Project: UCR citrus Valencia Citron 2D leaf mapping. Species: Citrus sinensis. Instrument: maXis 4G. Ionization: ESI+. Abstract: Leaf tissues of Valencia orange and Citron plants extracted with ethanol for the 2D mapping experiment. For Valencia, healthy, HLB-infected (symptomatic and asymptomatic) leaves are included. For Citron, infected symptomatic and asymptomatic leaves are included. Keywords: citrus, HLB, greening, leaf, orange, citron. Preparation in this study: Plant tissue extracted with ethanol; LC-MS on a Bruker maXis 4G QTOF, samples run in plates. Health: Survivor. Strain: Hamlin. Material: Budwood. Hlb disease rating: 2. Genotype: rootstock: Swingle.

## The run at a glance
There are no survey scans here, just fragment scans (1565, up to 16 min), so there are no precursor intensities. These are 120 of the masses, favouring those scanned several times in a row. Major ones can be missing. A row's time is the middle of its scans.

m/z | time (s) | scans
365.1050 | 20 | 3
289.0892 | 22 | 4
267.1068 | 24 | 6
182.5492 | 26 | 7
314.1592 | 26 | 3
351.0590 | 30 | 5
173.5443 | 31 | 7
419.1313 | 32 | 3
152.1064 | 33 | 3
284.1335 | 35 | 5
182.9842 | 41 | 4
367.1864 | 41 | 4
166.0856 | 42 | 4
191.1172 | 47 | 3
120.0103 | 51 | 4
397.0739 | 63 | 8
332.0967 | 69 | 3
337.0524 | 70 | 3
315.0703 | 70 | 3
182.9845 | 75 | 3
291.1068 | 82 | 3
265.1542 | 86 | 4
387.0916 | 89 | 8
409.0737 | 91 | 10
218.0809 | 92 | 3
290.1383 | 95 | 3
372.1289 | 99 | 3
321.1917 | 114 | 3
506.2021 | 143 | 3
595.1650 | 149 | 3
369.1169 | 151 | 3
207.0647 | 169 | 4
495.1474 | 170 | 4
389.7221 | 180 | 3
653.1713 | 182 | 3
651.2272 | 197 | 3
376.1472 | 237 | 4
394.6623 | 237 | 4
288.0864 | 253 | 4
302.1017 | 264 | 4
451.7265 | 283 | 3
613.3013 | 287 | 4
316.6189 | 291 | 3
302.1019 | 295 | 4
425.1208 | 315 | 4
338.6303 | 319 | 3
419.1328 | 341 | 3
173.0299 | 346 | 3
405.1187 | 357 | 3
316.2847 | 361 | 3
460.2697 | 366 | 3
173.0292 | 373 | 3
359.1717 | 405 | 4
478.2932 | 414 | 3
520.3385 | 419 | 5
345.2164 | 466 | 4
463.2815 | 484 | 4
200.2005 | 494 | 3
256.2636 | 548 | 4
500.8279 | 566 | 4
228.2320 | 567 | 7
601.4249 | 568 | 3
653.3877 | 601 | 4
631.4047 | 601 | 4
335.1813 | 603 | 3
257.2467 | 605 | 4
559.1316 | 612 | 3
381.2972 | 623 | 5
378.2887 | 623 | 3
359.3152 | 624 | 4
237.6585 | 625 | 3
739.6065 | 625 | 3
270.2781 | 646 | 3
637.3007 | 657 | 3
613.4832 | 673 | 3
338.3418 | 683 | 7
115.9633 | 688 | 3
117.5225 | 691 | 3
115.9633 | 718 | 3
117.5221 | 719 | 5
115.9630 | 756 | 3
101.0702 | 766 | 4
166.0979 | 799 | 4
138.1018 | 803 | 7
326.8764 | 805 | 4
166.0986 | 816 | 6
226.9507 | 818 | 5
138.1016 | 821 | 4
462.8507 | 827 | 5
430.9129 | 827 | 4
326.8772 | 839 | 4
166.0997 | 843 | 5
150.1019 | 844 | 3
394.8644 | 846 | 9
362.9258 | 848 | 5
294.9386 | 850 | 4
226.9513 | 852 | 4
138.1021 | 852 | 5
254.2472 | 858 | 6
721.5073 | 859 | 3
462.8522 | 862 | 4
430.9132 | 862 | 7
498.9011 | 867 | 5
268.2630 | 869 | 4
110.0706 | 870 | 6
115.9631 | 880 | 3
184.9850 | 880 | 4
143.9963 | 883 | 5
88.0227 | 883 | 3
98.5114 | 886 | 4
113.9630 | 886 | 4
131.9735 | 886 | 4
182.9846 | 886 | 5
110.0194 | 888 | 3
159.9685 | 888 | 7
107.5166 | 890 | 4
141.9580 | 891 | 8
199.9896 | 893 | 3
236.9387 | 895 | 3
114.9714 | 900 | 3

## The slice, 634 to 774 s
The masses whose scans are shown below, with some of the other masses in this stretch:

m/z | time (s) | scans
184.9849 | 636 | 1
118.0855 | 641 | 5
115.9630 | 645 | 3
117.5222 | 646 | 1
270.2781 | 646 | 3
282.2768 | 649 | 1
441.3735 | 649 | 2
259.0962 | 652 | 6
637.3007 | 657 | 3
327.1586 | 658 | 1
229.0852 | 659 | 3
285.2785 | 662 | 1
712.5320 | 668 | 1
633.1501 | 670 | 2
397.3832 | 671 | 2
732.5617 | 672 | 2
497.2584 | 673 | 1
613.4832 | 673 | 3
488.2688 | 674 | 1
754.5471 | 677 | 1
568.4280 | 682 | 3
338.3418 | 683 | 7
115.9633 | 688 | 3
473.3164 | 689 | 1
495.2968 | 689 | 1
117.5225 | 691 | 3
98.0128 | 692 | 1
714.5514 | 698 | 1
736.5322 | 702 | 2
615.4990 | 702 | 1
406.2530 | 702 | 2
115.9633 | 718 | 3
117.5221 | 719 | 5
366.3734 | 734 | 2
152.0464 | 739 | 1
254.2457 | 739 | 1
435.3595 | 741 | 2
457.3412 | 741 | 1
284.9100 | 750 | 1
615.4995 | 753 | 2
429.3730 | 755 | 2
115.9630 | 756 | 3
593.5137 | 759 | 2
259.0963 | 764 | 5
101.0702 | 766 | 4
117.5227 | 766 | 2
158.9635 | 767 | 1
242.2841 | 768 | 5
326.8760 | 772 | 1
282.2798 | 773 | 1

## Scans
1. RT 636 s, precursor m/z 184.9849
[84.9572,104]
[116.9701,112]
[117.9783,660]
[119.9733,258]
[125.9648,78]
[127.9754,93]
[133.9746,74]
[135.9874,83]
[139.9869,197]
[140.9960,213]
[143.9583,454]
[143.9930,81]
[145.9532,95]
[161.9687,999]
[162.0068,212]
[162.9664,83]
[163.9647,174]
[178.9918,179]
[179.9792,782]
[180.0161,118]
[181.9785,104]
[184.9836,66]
Reads as inorganic or metal-containing ion.

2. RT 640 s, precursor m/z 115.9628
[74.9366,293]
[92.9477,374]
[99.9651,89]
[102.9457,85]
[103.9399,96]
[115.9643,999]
Reads as inorganic or metal-containing ion.

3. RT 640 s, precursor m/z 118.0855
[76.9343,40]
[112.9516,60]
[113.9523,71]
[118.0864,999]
Best ion formula, uncertain: C5H12NO2+. This scan alone may not settle the call.

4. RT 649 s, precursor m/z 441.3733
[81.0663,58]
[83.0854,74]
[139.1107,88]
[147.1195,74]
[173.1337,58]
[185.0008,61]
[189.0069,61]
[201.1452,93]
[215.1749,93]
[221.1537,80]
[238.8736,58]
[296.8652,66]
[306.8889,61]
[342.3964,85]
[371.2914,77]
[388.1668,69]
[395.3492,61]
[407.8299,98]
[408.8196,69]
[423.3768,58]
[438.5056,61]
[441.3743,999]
Best ion formula, uncertain: C30H49O2+.

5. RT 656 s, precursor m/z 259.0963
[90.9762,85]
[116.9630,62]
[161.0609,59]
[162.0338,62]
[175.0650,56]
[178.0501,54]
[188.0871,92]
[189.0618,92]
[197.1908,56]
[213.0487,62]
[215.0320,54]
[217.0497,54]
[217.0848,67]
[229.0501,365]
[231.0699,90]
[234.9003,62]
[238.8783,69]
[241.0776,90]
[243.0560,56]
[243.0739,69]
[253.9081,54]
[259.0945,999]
Best ion formula, uncertain: C15H15O4+.

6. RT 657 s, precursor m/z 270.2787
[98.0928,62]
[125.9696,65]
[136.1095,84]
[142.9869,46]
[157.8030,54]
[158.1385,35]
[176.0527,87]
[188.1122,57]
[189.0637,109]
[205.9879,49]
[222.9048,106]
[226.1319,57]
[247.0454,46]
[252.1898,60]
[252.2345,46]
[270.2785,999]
Best ion formula, uncertain: C17H36NO+. This scan alone may not settle the call.

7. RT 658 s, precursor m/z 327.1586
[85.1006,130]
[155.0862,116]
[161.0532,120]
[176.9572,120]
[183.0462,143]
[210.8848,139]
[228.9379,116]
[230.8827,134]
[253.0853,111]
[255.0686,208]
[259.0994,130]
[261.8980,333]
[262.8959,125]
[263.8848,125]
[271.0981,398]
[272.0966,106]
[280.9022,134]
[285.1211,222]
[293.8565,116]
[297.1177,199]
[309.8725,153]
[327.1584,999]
Best ion formula, uncertain: C20H23O4+. Much of the strong signal is not assigned to this ion.

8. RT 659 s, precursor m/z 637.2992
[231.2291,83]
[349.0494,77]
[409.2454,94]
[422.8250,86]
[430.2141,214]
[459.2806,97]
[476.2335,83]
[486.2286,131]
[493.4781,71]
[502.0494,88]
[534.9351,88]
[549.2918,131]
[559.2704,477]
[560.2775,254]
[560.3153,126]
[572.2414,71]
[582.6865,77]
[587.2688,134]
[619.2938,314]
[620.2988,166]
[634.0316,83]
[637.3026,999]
Best ion formula, uncertain: C37H41N4O6+. This scan alone may not settle the call.
Assigned peaks: 486.2286 = C30H32NO5+ | 559.2704 = C35H35N4O3+ (C2H6O3 lost) | 587.2688 = C36H35N4O4+ | 619.2938 = C37H39N4O5+ (H2O lost) | 637.3026 = C37H41N4O6+ (precursor)

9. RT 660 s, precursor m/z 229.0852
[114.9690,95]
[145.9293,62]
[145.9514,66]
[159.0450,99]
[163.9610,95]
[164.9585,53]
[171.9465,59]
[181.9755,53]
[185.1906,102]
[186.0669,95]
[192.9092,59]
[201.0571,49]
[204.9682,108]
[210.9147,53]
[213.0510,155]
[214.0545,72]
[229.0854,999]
Ion formula C14H13O3+; adduct and structure open. This scan alone may not settle the call.

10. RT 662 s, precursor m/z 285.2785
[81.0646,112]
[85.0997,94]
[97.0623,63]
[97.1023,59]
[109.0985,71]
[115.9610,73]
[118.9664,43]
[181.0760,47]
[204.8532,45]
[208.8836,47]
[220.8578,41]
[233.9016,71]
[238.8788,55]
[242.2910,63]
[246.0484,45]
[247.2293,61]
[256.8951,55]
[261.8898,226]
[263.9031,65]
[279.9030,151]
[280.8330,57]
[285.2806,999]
Best ion formula, uncertain: C18H37O2+.

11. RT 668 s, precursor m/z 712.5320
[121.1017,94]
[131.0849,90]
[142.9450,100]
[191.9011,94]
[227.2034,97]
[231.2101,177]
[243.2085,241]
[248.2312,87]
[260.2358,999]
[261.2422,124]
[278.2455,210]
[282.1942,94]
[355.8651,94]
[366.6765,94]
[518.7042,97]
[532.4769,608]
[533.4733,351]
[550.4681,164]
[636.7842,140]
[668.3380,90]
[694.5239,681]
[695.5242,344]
A weak lead: HexCer 34:3;O3, C40H73NO9, [M+H]+.
Assigned peaks: 121.1017 = C9H13+ | 131.0849 = C10H11+ | 231.2101 = C17H27+ | 243.2085 = C18H27+ | 260.2358 = C18H30N+ | 261.2422 = C15H33O3+ | 278.2455 = C18H32NO+ | 532.4769 = C34H62NO3+ | 550.4681 = C30H64NO7+ | 694.5239 = C40H72NO8+ (H2O lost)

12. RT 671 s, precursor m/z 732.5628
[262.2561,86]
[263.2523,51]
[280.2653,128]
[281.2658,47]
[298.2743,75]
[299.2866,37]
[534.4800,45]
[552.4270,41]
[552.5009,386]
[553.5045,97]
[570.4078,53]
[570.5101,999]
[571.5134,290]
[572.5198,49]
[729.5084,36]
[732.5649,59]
C40H78NO10+; most likely C40H77NO10 as [M+H]+. No structure assigned. Class: Sphingolipids.
Assigned peaks: 280.2653 = C18H34NO+ | 298.2743 = C18H36NO2+ | 552.5009 = C34H66NO4+ | 570.5101 = C34H68NO5+ | 572.5198 = C34H70NO5+ | 732.5649 = C40H78NO10+ (precursor)

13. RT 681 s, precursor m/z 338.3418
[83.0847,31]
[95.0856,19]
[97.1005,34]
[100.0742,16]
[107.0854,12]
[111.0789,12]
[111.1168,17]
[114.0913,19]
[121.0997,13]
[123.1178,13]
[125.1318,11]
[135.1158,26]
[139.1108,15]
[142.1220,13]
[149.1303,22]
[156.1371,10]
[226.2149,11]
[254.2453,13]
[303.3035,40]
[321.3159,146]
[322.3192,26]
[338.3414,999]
C22H43NO, seen as [M+H]+: FA 22:1 amide. The chain is known only by its carbons and double bonds.
Assigned peaks: 83.0847 = C6H11+ | 95.0856 = C7H11+ | 97.1005 = C7H13+ | 100.0742 = C5H10NO+ | 107.0854 = C8H11+ | 111.0789 = C7H11O+ | 111.1168 = C8H15+ | 114.0913 = C6H12NO+ | 121.0997 = C9H13+ | 123.1178 = C9H15+ | 125.1318 = C9H17+ | 135.1158 = C10H15+ | 139.1108 = C9H15O+ | 142.1220 = C8H16NO+ | 156.1371 = C9H18NO+ | 226.2149 = C14H28NO+ | 254.2453 = C16H32NO+ (C6H12 lost) | 303.3035 = C22H39+ (H2O + NH3 lost) | 321.3159 = C22H41O+ (NH3 lost) | 338.3414 = C22H44NO+ (precursor)

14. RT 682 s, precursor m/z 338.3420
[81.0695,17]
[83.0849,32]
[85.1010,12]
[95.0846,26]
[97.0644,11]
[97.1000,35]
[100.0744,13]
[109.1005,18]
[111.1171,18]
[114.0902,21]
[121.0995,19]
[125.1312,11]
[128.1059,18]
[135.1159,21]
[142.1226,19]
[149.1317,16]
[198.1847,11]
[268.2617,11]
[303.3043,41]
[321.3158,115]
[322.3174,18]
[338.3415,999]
C22H43NO, seen as [M+H]+: FA 22:1 amide. The chain is known only by its carbons and double bonds.
Assigned peaks: 81.0695 = C6H9+ | 83.0849 = C6H11+ | 85.1010 = C6H13+ | 95.0846 = C7H11+ | 97.0644 = C6H9O+ | 97.1000 = C7H13+ | 100.0744 = C5H10NO+ | 109.1005 = C8H13+ | 111.1171 = C8H15+ | 114.0902 = C6H12NO+ | 125.1312 = C9H17+ | 128.1059 = C7H14NO+ | 135.1159 = C10H15+ | 142.1226 = C8H16NO+ | 149.1317 = C11H17+ | 198.1847 = C12H24NO+ | 268.2617 = C17H34NO+ (C5H10 lost) | 303.3043 = C22H39+ (H2O + NH3 lost) | 321.3158 = C22H41O+ (NH3 lost) | 338.3415 = C22H44NO+ (precursor)

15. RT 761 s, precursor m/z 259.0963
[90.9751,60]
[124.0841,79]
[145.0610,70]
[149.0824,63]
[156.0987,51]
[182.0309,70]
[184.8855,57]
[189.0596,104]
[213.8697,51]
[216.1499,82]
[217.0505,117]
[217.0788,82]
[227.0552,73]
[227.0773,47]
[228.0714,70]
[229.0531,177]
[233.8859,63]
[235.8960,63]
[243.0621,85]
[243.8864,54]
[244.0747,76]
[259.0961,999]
Ion formula C15H15O4+; adduct and structure open. This scan alone may not settle the call.

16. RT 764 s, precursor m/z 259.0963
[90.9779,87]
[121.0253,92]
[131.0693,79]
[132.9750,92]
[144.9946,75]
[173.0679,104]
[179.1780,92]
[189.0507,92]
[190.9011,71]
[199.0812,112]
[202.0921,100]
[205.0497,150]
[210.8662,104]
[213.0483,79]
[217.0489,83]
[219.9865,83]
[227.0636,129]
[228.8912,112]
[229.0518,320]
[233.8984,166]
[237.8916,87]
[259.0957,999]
Best ion formula, uncertain: C15H15O4+.

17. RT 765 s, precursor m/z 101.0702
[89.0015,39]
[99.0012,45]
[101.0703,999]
Best ion formula, uncertain: C4H9N2O+. This scan alone may not settle the call.

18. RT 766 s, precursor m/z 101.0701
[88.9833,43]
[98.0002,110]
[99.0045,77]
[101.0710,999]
Best ion formula, uncertain: C4H9N2O+. This scan alone may not settle the call.

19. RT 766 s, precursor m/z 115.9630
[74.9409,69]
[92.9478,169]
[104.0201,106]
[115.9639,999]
Reads as inorganic or metal-containing ion. This scan alone may not settle the call.

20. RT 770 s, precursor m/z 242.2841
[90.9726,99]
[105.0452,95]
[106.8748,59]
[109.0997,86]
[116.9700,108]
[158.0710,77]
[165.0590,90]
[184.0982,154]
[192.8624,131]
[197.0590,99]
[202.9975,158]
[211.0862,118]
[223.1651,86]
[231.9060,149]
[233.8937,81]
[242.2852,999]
Best ion formula, uncertain: C16H36N+.

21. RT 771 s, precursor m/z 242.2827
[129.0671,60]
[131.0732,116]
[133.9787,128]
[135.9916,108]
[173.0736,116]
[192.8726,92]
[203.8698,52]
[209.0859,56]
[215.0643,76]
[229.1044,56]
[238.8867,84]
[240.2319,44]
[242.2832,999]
Best ion formula, uncertain: C16H36N+. This scan alone may not settle the call.

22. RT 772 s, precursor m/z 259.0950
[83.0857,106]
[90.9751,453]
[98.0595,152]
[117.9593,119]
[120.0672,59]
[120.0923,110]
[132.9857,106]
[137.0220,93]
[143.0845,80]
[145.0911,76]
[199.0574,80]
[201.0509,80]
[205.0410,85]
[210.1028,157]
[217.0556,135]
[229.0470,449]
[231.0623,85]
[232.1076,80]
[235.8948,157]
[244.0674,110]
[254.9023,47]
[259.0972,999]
Ion formula C15H15O4+; adduct and structure open. This scan alone may not settle the call. Much of the strong signal is not assigned to this ion.

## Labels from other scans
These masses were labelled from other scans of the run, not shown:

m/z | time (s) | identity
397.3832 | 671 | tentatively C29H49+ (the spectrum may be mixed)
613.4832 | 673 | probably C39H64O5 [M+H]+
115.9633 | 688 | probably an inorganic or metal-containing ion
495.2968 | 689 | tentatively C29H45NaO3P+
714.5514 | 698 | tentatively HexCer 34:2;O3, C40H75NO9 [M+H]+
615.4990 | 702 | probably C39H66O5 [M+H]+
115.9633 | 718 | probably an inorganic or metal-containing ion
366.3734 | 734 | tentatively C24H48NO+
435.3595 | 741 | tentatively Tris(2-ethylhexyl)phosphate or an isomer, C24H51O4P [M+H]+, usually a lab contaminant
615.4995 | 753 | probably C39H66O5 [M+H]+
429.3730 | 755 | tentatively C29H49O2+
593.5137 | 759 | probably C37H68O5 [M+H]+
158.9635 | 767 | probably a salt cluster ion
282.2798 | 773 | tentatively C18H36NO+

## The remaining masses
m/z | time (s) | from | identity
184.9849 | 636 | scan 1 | probably an inorganic or metal-containing ion
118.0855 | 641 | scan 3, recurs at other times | tentatively C5H12NO2+ (perhaps background, or a peak's tail)
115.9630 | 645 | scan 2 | probably an inorganic or metal-containing ion
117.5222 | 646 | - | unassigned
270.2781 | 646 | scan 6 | tentatively C17H36NO+
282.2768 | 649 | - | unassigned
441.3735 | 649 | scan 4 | tentatively C30H49O2+
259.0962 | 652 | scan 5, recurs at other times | tentatively C15H15O4+ (perhaps background, or a peak's tail)
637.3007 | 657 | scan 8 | tentatively C37H41N4O6+
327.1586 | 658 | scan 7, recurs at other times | tentatively C20H23O4+ (the spectrum may be mixed) (perhaps background, or a peak's tail)
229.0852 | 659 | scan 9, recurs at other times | probably C14H13O3+ (perhaps background, or a peak's tail)
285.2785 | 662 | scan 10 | tentatively C18H37O2+
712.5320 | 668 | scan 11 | tentatively HexCer 34:3;O3, C40H73NO9 [M+H]+
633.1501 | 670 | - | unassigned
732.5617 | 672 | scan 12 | probably C40H77NO10 [M+H]+
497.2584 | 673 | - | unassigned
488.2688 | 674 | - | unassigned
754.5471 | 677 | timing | probably [M+Na]+ of the molecule that gives 732.5617 (C40H77NO10)
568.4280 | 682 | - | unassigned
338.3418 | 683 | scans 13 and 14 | putatively FA 22:1 amide, C22H43NO [M+H]+, usually a lab contaminant
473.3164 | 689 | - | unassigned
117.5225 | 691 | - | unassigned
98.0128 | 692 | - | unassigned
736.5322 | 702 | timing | probably [M+Na]+ of the molecule that gives 714.5514 (tentatively HexCer 34:2;O3)
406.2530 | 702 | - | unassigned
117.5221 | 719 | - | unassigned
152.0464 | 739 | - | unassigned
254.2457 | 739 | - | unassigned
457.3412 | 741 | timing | probably [M+Na]+ of the molecule that gives 435.3595 (tentatively Tris(2-ethylhexyl)phosphate or an isomer), usually a lab contaminant
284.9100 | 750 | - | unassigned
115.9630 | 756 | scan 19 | probably an inorganic or metal-containing ion
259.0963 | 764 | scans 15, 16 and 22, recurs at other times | probably C15H15O4+ (perhaps background, or a peak's tail)
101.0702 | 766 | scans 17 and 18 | tentatively C4H9N2O+
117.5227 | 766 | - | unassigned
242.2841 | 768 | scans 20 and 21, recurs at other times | tentatively C16H36N+ (perhaps background, or a peak's tail)
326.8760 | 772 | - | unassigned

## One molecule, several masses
- At 672 s, 2 masses probably come from one molecule, C40H77NO10: 732.5617 [M+H]+ and 754.5471 [M+Na]+.
- At 698 s, 2 masses probably come from one molecule, tentatively HexCer 34:2;O3 (C40H75NO9): 714.5514 [M+H]+ and 736.5322 [M+Na]+.
- At 741 s, 2 masses probably come from one molecule, tentatively Tris(2-ethylhexyl)phosphate or an isomer (C24H51O4P), usually a lab contaminant: 435.3595 [M+H]+ and 457.3412 [M+Na]+.